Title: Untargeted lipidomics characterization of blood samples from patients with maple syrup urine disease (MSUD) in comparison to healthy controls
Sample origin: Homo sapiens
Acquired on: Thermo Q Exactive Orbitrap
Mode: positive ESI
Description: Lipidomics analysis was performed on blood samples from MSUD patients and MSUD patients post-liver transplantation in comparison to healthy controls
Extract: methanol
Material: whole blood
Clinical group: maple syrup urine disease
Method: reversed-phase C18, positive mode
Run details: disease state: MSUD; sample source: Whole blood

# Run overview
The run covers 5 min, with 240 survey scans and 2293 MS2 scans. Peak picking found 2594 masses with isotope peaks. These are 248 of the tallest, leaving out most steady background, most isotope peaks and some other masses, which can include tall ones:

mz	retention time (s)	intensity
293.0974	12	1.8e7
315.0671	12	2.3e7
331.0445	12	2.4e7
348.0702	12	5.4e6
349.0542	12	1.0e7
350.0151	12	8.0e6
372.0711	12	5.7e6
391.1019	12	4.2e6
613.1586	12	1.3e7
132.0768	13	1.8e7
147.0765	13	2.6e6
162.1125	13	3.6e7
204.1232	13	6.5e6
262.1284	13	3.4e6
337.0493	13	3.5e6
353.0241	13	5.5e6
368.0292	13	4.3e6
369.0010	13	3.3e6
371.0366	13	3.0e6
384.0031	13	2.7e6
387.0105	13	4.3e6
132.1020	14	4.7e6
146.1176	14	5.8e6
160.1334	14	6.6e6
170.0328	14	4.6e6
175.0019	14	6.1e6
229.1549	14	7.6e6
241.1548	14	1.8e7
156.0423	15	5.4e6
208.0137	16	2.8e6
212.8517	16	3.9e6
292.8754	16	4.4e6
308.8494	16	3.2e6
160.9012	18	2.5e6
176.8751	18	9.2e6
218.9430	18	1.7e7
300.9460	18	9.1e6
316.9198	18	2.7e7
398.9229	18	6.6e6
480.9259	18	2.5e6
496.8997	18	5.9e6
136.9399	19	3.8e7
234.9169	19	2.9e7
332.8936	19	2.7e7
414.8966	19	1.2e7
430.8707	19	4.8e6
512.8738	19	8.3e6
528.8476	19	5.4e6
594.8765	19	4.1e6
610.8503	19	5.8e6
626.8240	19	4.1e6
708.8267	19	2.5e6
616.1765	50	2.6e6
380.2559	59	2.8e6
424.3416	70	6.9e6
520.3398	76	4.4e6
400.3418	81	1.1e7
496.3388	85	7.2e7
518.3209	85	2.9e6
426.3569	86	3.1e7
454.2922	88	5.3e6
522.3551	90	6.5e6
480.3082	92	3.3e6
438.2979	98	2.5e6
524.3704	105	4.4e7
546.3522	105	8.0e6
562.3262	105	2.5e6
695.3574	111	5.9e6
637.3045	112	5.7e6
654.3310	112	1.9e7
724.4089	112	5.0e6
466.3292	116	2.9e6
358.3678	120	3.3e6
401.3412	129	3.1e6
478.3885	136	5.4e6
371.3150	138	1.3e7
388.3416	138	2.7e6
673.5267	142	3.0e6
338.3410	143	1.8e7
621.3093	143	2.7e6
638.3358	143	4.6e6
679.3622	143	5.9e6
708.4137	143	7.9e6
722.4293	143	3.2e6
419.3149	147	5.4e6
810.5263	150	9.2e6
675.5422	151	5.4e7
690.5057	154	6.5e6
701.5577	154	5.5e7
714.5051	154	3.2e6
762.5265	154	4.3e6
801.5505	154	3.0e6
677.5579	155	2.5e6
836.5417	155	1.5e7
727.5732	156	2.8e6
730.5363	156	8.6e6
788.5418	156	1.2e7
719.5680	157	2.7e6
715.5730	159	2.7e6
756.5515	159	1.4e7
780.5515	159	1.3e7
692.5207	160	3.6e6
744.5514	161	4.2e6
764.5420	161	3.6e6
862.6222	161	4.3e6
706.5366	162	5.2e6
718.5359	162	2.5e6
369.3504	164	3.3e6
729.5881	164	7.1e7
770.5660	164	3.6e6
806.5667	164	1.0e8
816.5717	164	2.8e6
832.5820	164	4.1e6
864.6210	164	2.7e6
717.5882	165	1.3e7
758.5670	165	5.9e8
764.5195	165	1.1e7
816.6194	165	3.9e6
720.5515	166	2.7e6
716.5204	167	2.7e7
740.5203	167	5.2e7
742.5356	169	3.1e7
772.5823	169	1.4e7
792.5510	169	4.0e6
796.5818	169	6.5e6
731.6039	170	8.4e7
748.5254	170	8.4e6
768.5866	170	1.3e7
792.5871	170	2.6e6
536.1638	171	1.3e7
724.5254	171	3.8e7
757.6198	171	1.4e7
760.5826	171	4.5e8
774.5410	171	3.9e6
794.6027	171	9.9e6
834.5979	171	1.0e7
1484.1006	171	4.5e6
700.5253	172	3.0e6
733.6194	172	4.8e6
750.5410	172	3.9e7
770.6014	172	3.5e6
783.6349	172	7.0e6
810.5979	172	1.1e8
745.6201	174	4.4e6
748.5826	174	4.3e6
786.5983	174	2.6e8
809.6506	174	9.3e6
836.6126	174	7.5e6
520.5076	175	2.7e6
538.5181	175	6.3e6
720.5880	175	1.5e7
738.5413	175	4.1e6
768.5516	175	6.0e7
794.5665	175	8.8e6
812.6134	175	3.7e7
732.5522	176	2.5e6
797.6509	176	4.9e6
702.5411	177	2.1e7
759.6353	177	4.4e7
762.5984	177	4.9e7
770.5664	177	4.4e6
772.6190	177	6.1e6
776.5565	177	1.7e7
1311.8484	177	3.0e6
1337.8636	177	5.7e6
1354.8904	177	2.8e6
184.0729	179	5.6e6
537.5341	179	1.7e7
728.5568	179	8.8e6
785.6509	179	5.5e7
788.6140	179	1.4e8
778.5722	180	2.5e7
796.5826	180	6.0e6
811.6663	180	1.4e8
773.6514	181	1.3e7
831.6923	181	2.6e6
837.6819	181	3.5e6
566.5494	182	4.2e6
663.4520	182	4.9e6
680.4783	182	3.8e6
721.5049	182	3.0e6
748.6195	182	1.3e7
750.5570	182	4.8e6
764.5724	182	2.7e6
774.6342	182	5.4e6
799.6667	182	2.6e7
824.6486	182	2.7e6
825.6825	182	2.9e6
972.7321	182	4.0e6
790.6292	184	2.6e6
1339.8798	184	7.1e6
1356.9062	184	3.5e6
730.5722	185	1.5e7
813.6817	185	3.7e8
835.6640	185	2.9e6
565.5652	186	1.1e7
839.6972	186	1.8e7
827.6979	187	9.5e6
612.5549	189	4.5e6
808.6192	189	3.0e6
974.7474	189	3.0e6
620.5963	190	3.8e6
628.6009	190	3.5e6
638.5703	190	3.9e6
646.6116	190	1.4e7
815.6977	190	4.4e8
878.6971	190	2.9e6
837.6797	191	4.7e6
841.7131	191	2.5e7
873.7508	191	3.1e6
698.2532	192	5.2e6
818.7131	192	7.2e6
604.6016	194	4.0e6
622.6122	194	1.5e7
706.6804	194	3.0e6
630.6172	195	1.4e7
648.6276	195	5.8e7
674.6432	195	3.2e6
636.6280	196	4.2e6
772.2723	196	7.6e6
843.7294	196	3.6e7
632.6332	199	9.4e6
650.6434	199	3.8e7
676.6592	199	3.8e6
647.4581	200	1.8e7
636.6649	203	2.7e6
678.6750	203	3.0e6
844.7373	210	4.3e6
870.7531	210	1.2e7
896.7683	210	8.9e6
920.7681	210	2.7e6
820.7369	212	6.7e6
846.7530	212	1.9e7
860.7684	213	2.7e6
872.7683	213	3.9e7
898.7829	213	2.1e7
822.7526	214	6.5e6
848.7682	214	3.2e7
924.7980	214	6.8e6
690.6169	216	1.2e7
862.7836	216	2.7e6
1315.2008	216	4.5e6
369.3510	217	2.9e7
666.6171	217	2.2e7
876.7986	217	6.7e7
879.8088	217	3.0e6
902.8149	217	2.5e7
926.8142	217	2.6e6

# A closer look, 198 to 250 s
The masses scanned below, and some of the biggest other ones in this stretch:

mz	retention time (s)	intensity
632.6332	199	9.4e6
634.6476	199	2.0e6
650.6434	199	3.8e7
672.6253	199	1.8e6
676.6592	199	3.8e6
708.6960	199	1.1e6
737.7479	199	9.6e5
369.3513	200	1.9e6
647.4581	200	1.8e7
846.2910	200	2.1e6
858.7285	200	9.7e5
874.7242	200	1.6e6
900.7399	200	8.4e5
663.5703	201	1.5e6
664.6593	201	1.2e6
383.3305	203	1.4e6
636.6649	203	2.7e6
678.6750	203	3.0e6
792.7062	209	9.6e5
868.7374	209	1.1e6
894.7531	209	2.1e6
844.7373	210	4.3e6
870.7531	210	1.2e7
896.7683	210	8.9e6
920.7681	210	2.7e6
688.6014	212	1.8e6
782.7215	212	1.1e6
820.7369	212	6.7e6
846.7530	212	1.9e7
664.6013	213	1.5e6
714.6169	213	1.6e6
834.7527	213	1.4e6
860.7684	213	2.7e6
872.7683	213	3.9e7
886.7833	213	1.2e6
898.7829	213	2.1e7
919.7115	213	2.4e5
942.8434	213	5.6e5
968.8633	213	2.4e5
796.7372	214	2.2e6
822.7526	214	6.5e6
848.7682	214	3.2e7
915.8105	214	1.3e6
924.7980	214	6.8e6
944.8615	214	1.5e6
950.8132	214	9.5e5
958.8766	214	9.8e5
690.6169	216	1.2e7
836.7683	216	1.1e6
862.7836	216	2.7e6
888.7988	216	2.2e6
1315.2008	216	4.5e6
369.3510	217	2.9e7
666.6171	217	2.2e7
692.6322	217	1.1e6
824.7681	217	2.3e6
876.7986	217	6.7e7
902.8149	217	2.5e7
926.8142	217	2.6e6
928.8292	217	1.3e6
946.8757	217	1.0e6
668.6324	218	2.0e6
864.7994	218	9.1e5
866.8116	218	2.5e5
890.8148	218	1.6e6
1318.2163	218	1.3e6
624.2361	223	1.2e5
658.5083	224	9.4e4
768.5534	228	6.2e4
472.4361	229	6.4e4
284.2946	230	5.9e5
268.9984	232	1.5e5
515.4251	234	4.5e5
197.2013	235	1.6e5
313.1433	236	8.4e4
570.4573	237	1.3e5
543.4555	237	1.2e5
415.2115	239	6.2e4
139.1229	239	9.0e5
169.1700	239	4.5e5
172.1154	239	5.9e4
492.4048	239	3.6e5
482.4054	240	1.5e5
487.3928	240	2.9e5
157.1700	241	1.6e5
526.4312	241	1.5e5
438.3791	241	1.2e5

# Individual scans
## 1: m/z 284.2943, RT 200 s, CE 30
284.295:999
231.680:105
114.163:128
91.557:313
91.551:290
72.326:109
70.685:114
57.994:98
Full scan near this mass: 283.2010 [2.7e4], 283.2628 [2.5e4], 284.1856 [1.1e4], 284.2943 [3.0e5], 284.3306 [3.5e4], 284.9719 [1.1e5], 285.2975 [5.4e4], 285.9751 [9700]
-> Tentative composition C18H38NO+. This scan alone may not settle the call.

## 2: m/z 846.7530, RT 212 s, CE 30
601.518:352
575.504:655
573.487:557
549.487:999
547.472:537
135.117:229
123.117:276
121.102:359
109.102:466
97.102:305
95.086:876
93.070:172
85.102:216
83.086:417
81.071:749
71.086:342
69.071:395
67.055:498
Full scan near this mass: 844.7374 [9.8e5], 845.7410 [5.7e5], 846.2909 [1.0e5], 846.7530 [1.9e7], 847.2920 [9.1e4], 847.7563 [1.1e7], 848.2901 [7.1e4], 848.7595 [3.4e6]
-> triacylglycerol; TG 50:3; C53H96O6; [M+NH4]+.
Assigned peaks:
- 67.055 C5H7+
- 69.071 C5H9+
- 71.086 C5H11+
- 81.071 C6H9+
- 83.086 C6H11+
- 85.102 C6H13+
- 93.070 C7H9+
- 95.086 C7H11+
- 97.102 C7H13+
- 109.102 C8H13+
- 121.102 C9H13+
- 123.117 C9H15+
- 135.117 C10H15+
- 547.472 C35H63O4+
- 573.487 C37H65O4+
- 575.504 C37H67O4+

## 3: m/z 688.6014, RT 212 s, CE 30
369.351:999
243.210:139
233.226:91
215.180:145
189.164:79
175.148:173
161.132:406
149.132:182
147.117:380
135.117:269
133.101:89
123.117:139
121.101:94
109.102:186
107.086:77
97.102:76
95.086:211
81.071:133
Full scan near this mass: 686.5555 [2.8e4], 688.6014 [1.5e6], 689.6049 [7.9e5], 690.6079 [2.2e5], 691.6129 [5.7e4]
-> Fragments are those of a cholesteryl ester. Mass fits CE 20:5, C47H74O2, as [M+NH4]+.
Assigned peaks:
- 81.071 C6H9+
- 95.086 C7H11+
- 97.102 C7H13+
- 107.086 C8H11+
- 109.102 C8H13+
- 121.101 C9H13+
- 123.117 C9H15+
- 133.101 C10H13+
- 135.117 C10H15+
- 147.117 C11H15+
- 149.132 C11H17+
- 161.132 C12H17+
- 175.148 C13H19+
- 189.164 C14H21+
- 215.180 C16H23+
- 233.226 C17H29+
- 369.351 C27H45+

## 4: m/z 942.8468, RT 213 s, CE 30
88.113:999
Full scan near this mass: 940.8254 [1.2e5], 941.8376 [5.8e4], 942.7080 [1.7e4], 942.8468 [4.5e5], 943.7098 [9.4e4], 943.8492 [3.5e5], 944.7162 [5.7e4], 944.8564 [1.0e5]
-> Tentative composition C60H112NO6+.

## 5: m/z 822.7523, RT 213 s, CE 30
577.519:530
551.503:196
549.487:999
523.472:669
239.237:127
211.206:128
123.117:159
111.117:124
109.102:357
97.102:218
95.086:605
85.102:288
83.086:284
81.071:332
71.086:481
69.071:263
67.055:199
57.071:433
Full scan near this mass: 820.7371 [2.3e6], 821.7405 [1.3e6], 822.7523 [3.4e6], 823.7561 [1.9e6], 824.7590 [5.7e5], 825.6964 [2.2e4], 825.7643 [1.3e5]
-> Level 3: TG 48:1 | C51H96O6 | [M+NH4]+.
Assigned peaks:
- 57.071 C4H9+
- 67.055 C5H7+
- 69.071 C5H9+
- 71.086 C5H11+
- 81.071 C6H9+
- 83.086 C6H11+
- 85.102 C6H13+
- 95.086 C7H11+
- 97.102 C7H13+
- 109.102 C8H13+
- 111.117 C8H15+
- 123.117 C9H15+
- 211.206 C14H27O+
- 239.237 C16H31O+
- 523.472 C33H63O4+
- 549.487 C35H65O4+
- 551.503 C35H67O4+
- 577.519 C37H69O4+

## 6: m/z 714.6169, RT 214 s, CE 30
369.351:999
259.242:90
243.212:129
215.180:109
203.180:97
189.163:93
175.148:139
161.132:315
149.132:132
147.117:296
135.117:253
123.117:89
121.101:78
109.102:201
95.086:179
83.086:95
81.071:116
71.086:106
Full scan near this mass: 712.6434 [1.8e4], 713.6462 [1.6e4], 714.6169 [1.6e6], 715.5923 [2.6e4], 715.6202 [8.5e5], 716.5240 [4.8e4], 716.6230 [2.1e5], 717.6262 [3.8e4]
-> [M+NH4]+ of CE 22:6, C49H76O2 (rule-based lipid annotation).
Assigned peaks:
- 71.086 C5H11+
- 81.071 C6H9+
- 83.086 C6H11+
- 95.086 C7H11+
- 109.102 C8H13+
- 121.101 C9H13+
- 123.117 C9H15+
- 135.117 C10H15+
- 147.117 C11H15+
- 149.132 C11H17+
- 161.132 C12H17+
- 175.148 C13H19+
- 203.180 C15H23+
- 215.180 C16H23+
- 243.212 C18H27+

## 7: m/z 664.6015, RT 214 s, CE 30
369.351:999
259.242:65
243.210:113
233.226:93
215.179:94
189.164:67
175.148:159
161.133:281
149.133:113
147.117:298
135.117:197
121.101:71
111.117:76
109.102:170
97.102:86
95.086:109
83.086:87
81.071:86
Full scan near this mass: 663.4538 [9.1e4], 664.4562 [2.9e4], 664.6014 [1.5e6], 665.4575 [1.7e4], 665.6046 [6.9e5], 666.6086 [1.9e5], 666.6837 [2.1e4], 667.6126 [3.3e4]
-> Level 3: CE 18:3 | C45H74O2 | [M+NH4]+.
Assigned peaks:
- 81.071 C6H9+
- 83.086 C6H11+
- 95.086 C7H11+
- 97.102 C7H13+
- 109.102 C8H13+
- 111.117 C8H15+
- 121.101 C9H13+
- 135.117 C10H15+
- 147.117 C11H15+
- 149.133 C11H17+
- 161.133 C12H17+
- 175.148 C13H19+
- 215.179 C16H23+
- 369.351 C27H45+

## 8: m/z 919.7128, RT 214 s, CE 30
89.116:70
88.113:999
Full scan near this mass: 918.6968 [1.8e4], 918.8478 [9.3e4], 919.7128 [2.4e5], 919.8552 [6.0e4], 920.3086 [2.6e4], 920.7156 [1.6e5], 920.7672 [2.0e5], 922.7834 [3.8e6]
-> Tentative composition C57H100KO6+. Another ion of the same compound would help confirm this. Some main peaks are unassigned, so the spectrum may be mixed.

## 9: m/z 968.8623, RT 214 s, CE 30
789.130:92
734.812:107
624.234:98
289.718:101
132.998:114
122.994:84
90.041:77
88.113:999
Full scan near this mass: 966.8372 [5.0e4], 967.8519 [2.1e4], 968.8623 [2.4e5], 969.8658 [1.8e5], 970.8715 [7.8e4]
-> The ion is C62H114NO6+. Likely class: Glycerolipids.
Assigned peaks:
- 734.812 C50H104NO+

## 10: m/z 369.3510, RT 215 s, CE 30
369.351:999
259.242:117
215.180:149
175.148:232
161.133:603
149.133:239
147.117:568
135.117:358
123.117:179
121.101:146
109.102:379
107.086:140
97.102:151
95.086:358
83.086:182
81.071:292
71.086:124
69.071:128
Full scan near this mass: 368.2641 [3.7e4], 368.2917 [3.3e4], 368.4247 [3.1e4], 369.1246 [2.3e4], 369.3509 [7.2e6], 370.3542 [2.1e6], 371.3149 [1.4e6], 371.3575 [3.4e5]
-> The ion is C27H45+. Likely class: Steroids and steroid derivatives. May be an in-source fragment.
Assigned peaks:
- 69.071 C5H9+
- 71.086 C5H11+
- 81.071 C6H9+
- 83.086 C6H11+
- 95.086 C7H11+
- 97.102 C7H13+
- 107.086 C8H11+
- 109.102 C8H13+
- 121.101 C9H13+
- 123.117 C9H15+
- 135.117 C10H15+
- 147.117 C11H15+
- 149.133 C11H17+
- 161.133 C12H17+
- 175.148 C13H19+
- 215.180 C16H23+
- 369.351 C27H45+ precursor

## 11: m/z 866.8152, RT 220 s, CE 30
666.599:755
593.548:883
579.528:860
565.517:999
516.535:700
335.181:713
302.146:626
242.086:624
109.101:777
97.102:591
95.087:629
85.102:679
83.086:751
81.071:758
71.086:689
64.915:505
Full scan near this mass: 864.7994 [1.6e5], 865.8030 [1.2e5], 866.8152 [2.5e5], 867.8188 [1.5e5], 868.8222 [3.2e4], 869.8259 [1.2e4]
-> The ion is C54H108NO6+.

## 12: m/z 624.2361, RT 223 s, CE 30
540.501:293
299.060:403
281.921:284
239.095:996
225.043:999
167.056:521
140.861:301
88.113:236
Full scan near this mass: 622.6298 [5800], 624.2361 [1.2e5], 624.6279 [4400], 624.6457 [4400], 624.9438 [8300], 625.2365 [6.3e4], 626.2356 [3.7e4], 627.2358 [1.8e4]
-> Likely siloxane background ion. This scan alone may not settle the call.

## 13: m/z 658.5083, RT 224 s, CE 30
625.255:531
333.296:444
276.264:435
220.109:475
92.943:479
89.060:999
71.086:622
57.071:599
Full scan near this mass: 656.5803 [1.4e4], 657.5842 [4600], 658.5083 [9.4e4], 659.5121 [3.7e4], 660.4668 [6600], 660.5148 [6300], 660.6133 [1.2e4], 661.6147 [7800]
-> Ion C33H72NO11+, likely [M+NH4]+ of C33H68O11; structure open.

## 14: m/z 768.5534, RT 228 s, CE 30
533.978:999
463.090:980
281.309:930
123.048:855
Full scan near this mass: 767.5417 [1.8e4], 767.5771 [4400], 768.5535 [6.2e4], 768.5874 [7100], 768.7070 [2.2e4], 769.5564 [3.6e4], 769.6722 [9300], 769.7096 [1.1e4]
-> Tentative composition C43H79NO8P+. Some main peaks are unassigned, so the spectrum may be mixed.

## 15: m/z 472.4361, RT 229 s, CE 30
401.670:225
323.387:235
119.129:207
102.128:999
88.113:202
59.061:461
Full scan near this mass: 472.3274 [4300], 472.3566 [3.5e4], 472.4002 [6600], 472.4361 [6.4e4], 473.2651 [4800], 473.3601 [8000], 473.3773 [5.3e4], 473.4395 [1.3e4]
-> No confident formula. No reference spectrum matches.

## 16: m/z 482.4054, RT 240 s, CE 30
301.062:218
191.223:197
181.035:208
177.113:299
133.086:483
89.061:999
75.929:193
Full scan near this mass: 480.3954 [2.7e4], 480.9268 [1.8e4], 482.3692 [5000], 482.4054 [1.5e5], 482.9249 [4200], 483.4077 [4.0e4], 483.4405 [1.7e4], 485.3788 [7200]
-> Ion C25H56NO7+, likely [M+NH4]+ of C25H52O7; structure open. Likely class: Organooxygen compounds.
Chance of each structure for C25H52O7 [M+NH4]+:
- CCCCCCCCCCCCCOCCOCCOCCOCCOCCOCCO (0.19)
- not listed (0.81)

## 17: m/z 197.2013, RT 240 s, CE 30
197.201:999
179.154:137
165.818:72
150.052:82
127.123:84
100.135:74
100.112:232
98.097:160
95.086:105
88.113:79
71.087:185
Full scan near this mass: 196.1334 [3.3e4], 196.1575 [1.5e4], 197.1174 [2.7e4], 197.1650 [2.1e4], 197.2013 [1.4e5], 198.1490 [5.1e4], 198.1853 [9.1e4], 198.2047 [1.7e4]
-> Tentative composition C12H25N2+.
Assigned peaks:
- 71.087 C5H11+
- 88.113 C5H14N+
- 95.086 C7H11+
- 98.097 C6H12N+
- 100.112 C6H14N+
- 127.123 C7H15N2+
- 197.201 C12H25N2+ precursor

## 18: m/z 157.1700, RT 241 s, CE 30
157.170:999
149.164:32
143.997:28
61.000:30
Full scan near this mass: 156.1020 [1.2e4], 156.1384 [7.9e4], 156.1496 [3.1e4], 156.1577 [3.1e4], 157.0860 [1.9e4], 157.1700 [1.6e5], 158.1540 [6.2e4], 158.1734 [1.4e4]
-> Tentative composition C9H21N2+. This scan alone may not settle the call.

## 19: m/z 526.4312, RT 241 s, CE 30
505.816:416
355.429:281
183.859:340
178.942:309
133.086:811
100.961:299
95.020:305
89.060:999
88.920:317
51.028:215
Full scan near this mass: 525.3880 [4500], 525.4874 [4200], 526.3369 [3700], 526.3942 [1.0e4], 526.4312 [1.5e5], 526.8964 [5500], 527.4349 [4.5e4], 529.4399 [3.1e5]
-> The ion is C27H60NO8+. This scan alone may not settle the call.

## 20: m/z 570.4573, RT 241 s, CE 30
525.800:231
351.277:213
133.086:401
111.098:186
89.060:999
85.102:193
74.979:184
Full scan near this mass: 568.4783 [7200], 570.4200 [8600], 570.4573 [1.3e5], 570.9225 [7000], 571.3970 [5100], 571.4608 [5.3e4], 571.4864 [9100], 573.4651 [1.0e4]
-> Tentative composition C29H64NO9+.
Assigned peaks:
- 85.102 C6H13+
- 89.060 C4H9O2+
- 133.086 C6H13O3+
- 351.277 C18H39O6+

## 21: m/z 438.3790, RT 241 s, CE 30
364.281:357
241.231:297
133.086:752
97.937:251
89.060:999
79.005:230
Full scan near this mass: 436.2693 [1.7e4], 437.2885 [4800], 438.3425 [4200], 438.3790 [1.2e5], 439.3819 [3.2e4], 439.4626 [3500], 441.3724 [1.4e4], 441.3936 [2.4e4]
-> Ion C23H52NO6+, likely [M+NH4]+ of C23H48O6; structure open. Likely class: Organooxygen compounds. This scan alone may not settle the call.
Chance of each structure for C23H48O6 [M+NH4]+:
- 2-[2-[2-[2-(2-tridecoxyethoxy)ethoxy]ethoxy]ethoxy]ethanol, CCCCCCCCCCCCCOCCOCCOCCOCCOCCO (0.15)
- CCCCCCCCCCCC(C)OCCOCCOCCOCCOCCO (in silico) (0.11)
- not listed (0.74)

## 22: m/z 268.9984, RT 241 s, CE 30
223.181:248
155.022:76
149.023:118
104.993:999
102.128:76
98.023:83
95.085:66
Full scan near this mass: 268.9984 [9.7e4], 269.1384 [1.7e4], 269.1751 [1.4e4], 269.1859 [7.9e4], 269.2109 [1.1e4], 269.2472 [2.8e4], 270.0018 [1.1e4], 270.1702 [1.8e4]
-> No confident formula. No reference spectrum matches. The spectrum may be mixed.

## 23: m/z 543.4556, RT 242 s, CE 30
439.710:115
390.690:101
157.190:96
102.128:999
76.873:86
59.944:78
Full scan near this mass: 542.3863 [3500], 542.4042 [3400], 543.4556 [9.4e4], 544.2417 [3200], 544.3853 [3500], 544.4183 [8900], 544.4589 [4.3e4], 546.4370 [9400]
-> Tentative composition C27H63N2O8+. Another ion of the same compound would help confirm this.
Assigned peaks:
- 102.128 C6H16N+

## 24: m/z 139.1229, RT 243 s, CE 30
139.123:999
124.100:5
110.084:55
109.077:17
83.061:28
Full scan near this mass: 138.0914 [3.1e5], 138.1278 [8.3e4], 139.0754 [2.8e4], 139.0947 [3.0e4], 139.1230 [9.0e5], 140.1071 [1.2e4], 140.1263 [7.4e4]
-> Ion C8H15N2+, likely [M+H]+ of C8H14N2; structure open.
Assigned peaks:
- 83.061 C4H7N2+
- 109.077 C6H9N2+
- 139.123 C8H15N2+ precursor

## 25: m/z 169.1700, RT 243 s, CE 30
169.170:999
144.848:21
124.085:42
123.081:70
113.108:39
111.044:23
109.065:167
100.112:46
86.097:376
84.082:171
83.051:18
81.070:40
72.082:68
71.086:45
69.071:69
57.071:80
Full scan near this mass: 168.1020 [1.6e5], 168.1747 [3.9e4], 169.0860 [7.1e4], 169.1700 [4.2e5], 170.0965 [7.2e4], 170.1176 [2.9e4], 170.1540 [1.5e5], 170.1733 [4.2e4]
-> Ion C10H21N2+, likely [M+H]+ of C10H20N2; structure open.
Assigned peaks:
- 57.071 C4H9+
- 69.071 C5H9+
- 71.086 C5H11+
- 72.082 C4H10N+
- 81.070 C6H9+
- 84.082 C5H10N+
- 86.097 C5H12N+
- 100.112 C6H14N+
- 113.108 C6H13N2+
- 169.170 C10H21N2+ precursor

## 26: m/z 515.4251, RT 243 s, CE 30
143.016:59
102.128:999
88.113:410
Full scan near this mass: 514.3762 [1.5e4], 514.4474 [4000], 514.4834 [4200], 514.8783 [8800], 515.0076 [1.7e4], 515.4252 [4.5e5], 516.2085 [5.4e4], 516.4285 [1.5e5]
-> Ranked ion formulas (unconfirmed): C29H59N2O3S+, score 0.10. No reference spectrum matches.

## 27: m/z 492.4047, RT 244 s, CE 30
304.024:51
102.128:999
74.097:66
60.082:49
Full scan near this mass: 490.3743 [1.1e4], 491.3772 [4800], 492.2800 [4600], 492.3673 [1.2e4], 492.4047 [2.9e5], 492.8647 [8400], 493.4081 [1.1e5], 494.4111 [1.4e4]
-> Tentative composition C30H54NO4+. This scan alone may not settle the call.

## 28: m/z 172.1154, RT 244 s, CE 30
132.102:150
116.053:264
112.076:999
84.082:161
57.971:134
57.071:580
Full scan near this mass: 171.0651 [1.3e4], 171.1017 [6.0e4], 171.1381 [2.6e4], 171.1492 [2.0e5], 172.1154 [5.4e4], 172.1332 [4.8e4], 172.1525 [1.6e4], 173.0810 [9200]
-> No confident formula. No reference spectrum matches. The spectrum may be mixed.

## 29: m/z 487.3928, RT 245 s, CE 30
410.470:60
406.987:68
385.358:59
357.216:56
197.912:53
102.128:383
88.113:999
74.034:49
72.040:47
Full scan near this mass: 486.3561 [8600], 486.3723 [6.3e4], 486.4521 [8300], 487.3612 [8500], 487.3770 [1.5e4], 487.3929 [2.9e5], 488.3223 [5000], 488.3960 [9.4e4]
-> No confident formula. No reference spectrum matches.

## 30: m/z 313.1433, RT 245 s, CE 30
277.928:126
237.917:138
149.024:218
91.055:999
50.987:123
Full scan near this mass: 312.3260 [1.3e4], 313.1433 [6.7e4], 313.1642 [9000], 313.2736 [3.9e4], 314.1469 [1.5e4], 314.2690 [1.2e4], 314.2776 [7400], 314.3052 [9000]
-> [M+H]+ of C19H20O4; probably Benzyl butyl phthalate, CCCCOC(=O)c1ccccc1C(=O)OCc1ccccc1 or a near isomer. Likely class: Benzene and substituted derivatives.
Assigned peaks:
- 91.055 C7H7+
- 149.024 C8H5O3+

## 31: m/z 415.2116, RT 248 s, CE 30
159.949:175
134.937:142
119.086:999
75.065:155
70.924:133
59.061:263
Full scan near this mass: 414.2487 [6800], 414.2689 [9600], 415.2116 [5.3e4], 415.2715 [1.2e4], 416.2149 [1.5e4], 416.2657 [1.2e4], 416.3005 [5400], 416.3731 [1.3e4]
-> Tentative composition C24H31O6+. This scan alone may not settle the call.
Assigned peaks:
- 119.086 C9H11+
Chance of each structure:
- Schizandrin, COc1cc2c(c(OC)c1OC)-c1c(cc(OC)c(OC)c1OC)CC(C)(O)C(C)C2 as [M+H-H2O]+ (0.30)
- Dimethyldibenzylidene sorbitol, Cc1ccc(C2OC3COC(c4ccc(C)c(C)c4)OC3C(C(O)CO)O2)cc1C as [M+H]+ (0.04)
- not listed (0.66)

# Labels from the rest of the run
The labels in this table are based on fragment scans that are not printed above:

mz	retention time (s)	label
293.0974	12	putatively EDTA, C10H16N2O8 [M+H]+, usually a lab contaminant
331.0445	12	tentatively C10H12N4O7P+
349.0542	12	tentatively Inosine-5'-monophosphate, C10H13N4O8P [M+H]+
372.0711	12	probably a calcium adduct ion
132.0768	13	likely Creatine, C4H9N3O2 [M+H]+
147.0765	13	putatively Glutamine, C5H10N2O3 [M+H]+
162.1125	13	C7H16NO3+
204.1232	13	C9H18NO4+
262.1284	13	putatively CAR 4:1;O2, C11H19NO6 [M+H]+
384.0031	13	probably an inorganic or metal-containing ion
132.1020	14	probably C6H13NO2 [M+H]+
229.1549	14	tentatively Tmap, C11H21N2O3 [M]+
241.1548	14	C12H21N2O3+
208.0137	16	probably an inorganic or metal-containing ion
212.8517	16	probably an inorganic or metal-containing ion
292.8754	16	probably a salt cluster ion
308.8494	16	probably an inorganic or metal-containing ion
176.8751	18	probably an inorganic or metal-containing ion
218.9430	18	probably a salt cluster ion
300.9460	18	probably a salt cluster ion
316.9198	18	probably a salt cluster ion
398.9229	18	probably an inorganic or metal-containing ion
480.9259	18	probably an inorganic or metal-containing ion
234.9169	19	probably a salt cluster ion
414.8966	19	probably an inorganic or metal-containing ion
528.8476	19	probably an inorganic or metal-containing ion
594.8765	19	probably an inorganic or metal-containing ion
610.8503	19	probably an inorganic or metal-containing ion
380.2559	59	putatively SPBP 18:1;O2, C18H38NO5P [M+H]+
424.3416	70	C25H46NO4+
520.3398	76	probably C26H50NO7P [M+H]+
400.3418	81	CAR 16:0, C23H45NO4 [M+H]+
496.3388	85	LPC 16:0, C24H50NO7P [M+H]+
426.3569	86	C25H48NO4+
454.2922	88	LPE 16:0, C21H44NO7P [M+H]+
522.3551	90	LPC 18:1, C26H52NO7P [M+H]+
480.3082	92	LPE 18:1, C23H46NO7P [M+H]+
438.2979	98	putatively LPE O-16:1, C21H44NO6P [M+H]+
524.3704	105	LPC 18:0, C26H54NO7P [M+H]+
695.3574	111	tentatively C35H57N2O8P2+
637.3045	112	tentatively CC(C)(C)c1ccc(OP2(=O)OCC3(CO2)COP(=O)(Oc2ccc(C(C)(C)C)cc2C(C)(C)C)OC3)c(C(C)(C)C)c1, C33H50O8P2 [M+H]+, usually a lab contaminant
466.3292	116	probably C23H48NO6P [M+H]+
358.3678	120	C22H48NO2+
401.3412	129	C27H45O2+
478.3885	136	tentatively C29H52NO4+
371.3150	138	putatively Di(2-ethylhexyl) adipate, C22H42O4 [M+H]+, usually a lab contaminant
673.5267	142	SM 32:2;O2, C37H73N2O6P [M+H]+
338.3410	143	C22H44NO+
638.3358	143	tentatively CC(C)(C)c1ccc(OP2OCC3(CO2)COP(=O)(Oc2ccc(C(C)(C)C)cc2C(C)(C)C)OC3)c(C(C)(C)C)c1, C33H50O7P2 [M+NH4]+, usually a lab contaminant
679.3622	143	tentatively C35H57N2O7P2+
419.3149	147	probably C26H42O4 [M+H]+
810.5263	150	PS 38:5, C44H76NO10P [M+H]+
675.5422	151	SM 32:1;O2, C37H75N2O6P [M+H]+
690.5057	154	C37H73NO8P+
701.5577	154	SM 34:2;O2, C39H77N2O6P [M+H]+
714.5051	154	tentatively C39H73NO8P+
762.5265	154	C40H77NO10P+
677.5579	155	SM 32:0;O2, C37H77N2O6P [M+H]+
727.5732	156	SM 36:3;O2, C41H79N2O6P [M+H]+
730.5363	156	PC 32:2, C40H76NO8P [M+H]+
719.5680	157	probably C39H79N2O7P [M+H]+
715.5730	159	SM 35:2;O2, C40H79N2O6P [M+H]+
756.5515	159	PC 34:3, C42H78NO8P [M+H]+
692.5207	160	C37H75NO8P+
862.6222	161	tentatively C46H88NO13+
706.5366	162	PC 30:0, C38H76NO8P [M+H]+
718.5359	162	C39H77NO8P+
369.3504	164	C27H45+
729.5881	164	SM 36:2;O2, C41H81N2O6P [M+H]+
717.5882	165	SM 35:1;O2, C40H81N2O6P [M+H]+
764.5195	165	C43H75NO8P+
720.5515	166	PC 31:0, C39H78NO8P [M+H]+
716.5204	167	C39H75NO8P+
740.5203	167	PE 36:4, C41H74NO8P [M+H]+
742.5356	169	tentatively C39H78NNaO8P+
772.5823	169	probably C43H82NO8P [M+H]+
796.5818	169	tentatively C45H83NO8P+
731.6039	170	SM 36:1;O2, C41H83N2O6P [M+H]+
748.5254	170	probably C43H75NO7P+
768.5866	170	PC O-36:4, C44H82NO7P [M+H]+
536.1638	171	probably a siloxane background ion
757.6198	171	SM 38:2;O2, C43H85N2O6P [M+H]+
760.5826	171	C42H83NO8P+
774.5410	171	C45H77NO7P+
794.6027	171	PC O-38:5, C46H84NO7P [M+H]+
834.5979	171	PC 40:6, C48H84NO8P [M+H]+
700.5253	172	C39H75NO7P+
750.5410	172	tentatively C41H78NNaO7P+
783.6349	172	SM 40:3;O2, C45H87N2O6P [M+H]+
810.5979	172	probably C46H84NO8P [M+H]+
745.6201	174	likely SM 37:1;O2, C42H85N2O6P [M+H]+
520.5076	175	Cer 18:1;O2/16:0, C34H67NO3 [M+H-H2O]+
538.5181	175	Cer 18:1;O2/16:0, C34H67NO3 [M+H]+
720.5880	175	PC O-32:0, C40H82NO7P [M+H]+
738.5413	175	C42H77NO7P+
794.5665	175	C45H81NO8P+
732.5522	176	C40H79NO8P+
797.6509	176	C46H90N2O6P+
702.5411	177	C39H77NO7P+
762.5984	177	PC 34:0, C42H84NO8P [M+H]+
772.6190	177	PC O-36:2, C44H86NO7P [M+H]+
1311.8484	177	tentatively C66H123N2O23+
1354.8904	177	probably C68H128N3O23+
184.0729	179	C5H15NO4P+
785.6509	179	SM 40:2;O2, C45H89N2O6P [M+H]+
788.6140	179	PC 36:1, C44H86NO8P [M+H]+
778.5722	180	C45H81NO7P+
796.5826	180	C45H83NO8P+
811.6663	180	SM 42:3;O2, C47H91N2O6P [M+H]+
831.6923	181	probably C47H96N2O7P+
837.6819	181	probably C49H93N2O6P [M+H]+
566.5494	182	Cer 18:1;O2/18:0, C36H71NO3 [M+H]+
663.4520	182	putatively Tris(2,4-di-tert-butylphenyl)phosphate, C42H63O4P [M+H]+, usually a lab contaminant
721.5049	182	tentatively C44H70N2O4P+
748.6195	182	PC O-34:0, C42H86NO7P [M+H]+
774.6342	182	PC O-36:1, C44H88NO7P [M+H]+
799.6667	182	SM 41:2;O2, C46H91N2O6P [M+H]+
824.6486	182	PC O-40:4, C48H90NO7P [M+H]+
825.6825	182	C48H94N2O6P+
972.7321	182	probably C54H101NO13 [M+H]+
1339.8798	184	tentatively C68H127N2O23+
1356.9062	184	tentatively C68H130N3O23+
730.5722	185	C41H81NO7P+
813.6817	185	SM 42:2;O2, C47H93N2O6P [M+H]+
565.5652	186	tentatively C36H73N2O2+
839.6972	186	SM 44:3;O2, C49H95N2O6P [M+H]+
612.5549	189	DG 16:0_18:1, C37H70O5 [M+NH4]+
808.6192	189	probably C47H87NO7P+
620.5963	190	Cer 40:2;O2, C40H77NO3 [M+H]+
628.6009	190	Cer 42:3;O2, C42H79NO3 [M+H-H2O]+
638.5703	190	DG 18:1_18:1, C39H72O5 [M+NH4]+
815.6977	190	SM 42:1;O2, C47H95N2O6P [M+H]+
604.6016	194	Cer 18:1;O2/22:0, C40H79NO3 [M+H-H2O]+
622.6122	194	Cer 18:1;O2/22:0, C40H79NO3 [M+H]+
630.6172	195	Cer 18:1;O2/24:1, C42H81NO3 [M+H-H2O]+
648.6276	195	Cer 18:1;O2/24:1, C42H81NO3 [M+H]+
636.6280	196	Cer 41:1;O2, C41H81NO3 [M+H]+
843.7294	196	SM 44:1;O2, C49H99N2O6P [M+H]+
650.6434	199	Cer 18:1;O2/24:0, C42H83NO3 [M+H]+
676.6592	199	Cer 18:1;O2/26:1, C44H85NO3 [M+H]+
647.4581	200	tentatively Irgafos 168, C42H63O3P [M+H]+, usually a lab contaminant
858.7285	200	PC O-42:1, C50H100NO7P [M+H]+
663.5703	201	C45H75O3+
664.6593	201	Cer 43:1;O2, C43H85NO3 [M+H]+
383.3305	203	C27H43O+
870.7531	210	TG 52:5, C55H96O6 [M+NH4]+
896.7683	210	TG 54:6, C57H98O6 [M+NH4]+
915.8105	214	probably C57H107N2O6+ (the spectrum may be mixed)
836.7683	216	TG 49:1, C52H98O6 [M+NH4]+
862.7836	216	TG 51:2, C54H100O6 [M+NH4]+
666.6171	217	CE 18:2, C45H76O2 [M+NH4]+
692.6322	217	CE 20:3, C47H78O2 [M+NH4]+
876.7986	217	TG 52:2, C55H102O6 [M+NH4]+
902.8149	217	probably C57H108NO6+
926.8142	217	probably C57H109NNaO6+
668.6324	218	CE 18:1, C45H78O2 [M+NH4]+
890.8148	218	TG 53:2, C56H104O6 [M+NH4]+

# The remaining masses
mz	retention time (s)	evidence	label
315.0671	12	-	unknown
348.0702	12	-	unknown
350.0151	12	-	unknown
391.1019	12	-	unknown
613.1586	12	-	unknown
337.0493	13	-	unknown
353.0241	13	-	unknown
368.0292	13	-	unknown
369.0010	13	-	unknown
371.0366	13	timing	probably [M+Na]+ of the molecule that gives 349.0542 (tentatively Inosine-5'-monophosphate)
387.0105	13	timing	probably [M+K]+ of the molecule that gives 349.0542 (tentatively Inosine-5'-monophosphate)
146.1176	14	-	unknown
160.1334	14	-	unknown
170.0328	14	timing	probably [M+K]+ of the molecule that gives 132.0768 (likely Creatine)
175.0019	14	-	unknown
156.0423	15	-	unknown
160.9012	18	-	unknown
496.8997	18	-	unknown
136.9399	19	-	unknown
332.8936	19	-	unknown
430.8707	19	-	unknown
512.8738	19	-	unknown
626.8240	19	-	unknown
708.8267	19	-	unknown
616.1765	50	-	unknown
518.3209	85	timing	probably [M+Na]+ of the molecule that gives 496.3388 (LPC 16:0)
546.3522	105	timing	probably [M+Na]+ of the molecule that gives 524.3704 (LPC 18:0)
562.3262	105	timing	probably [M+K]+ of the molecule that gives 524.3704 (LPC 18:0)
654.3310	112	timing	probably [M+NH4]+ of the molecule that gives 637.3045 (C33H50O8P2), usually a lab contaminant
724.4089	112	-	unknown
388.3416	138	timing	probably [M+NH4]+ of the molecule that gives 371.3150 (putatively Di(2-ethylhexyl) adipate), usually a lab contaminant
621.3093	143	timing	probably [M+H]+ of the molecule that gives 638.3358 (C33H50O7P2), usually a lab contaminant
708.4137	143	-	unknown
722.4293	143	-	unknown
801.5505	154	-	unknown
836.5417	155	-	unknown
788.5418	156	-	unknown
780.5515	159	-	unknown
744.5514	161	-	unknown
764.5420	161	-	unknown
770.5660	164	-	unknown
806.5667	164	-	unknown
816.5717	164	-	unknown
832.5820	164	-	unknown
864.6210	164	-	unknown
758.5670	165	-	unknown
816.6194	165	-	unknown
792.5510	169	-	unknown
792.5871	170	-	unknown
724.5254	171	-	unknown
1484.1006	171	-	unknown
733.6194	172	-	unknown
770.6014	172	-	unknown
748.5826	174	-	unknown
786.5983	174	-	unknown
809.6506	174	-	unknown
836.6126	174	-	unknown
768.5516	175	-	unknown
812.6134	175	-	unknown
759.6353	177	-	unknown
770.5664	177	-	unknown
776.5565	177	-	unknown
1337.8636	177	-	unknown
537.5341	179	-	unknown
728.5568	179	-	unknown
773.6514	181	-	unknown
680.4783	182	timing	probably [M+NH4]+ of the molecule that gives 663.4520 (putatively Tris(2,4-di-tert-butylphenyl)phosphate), usually a lab contaminant
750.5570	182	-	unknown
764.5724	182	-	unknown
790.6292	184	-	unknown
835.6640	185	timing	probably [M+Na]+ of the molecule that gives 813.6817 (SM 42:2;O2)
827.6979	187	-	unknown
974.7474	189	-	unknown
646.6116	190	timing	probably [M+H]+ of the molecule that gives 628.6009 (Cer 42:3;O2)
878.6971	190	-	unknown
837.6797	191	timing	probably [M+Na]+ of the molecule that gives 815.6977 (SM 42:1;O2)
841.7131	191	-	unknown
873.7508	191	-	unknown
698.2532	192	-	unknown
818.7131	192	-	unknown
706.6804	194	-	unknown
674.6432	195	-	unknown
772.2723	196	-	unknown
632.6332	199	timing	probably [M+H-H2O]+ of the molecule that gives 650.6434 (Cer 18:1;O2/24:0)
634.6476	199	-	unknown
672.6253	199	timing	probably [M+Na]+ of the molecule that gives 650.6434 (Cer 18:1;O2/24:0)
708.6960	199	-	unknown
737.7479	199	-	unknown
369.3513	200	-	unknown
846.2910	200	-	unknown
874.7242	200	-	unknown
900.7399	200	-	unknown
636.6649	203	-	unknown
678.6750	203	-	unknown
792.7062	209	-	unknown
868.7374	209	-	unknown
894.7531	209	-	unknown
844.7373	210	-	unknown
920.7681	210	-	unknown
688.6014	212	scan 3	CE 20:5, C47H74O2 [M+NH4]+
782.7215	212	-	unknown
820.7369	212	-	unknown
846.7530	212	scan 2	TG 50:3, C53H96O6 [M+NH4]+
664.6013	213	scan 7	CE 18:3, C45H74O2 [M+NH4]+
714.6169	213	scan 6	CE 22:6, C49H76O2 [M+NH4]+
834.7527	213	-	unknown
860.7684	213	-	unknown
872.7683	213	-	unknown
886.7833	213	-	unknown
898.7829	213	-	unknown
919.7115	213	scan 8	tentatively C57H100KO6+ (the spectrum may be mixed)
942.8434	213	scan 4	tentatively C60H112NO6+
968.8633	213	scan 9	C62H114NO6+
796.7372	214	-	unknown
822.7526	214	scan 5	TG 48:1, C51H96O6 [M+NH4]+
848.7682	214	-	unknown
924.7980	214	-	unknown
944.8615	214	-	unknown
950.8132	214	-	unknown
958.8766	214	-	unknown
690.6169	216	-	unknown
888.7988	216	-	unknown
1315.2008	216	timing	probably [2M+NH4]+ of the molecule that gives 666.6171 (CE 18:2)
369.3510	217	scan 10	C27H45+
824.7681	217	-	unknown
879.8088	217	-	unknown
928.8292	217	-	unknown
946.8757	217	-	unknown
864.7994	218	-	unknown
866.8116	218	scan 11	probably C54H108NO6+
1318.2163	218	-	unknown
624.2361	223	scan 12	probably a siloxane background ion
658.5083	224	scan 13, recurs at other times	probably C33H68O11 [M+NH4]+ (perhaps background, or a peak's tail)
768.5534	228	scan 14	tentatively C43H79NO8P+ (the spectrum may be mixed)
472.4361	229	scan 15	unknown
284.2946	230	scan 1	tentatively C18H38NO+
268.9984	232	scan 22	unknown
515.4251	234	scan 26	unknown
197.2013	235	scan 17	tentatively C12H25N2+
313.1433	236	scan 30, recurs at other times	likely Benzyl butyl phthalate or an isomer, C19H20O4 [M+H]+, usually a lab contaminant (perhaps background, or a peak's tail)
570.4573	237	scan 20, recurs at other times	tentatively C29H64NO9+ (perhaps background, or a peak's tail)
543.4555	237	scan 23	tentatively C27H63N2O8+
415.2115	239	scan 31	tentatively C24H31O6+
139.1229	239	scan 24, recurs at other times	probably C8H14N2 [M+H]+ (perhaps background, or a peak's tail)
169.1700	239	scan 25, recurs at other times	probably C10H20N2 [M+H]+ (perhaps background, or a peak's tail)
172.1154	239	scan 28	unknown
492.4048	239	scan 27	tentatively C30H54NO4+
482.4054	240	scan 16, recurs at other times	probably C25H52O7 [M+NH4]+ (perhaps background, or a peak's tail)
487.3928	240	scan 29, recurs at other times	unknown (perhaps background, or a peak's tail)
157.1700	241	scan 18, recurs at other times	tentatively C9H21N2+ (perhaps background, or a peak's tail)
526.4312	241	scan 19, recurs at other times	probably C27H60NO8+ (perhaps background, or a peak's tail)
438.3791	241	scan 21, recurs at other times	probably C23H48O6 [M+NH4]+ (perhaps background, or a peak's tail)

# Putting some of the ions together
- At 12 s, 3 masses probably come from one molecule, tentatively Inosine-5'-monophosphate (C10H13N4O8P): 349.0542 [M+H]+, 371.0366 [M+Na]+ and 387.0105 [M+K]+.
- At 13 s, 2 masses probably come from one molecule, likely Creatine (C4H9N3O2): 132.0768 [M+H]+ and 170.0328 [M+K]+.
- At 85 s, 2 masses probably come from one molecule, LPC 16:0 (C24H50NO7P): 496.3388 [M+H]+ and 518.3209 [M+Na]+.
- At 105 s, 3 masses probably come from one molecule, LPC 18:0 (C26H54NO7P): 524.3704 [M+H]+, 546.3522 [M+Na]+ and 562.3262 [M+K]+.
- At 112 s, 2 masses probably come from one molecule, tentatively CC(C)(C)c1ccc(OP2(=O)OCC3(CO2)COP(=O)(Oc2ccc(C(C)(C)C)cc2C(C)(C)C)OC3)c(C(C)(C)C)c1 (C33H50O8P2), usually a lab contaminant: 637.3045 [M+H]+ and 654.3310 [M+NH4]+.
- At 138 s, 2 masses probably come from one molecule, putatively Di(2-ethylhexyl) adipate (C22H42O4), usually a lab contaminant: 371.3150 [M+H]+ and 388.3416 [M+NH4]+.
- At 143 s, 2 masses probably come from one molecule, tentatively CC(C)(C)c1ccc(OP2OCC3(CO2)COP(=O)(Oc2ccc(C(C)(C)C)cc2C(C)(C)C)OC3)c(C(C)(C)C)c1 (C33H50O7P2), usually a lab contaminant: 638.3358 [M+NH4]+ and 621.3093 [M+H]+.
- At 182 s, 2 masses probably come from one molecule, putatively Tris(2,4-di-tert-butylphenyl)phosphate (C42H63O4P), usually a lab contaminant: 663.4520 [M+H]+ and 680.4783 [M+NH4]+.
- At 185 s, 2 masses probably come from one molecule, SM 42:2;O2 (C47H93N2O6P): 813.6817 [M+H]+ and 835.6640 [M+Na]+.
- At 190 s, 2 masses probably come from one molecule, SM 42:1;O2 (C47H95N2O6P): 815.6977 [M+H]+ and 837.6797 [M+Na]+.
- At 190 s, 2 masses probably come from one molecule, Cer 42:3;O2 (C42H79NO3): 628.6009 [M+H-H2O]+ and 646.6116 [M+H]+.
- At 199 s, 3 masses probably come from one molecule, Cer 18:1;O2/24:0 (C42H83NO3): 650.6434 [M+H]+, 672.6253 [M+Na]+ and 632.6332 [M+H-H2O]+.
- At 217 s, 2 masses probably come from one molecule, CE 18:2 (C45H76O2): 666.6171 [M+NH4]+ and 1315.2008 [2M+NH4]+.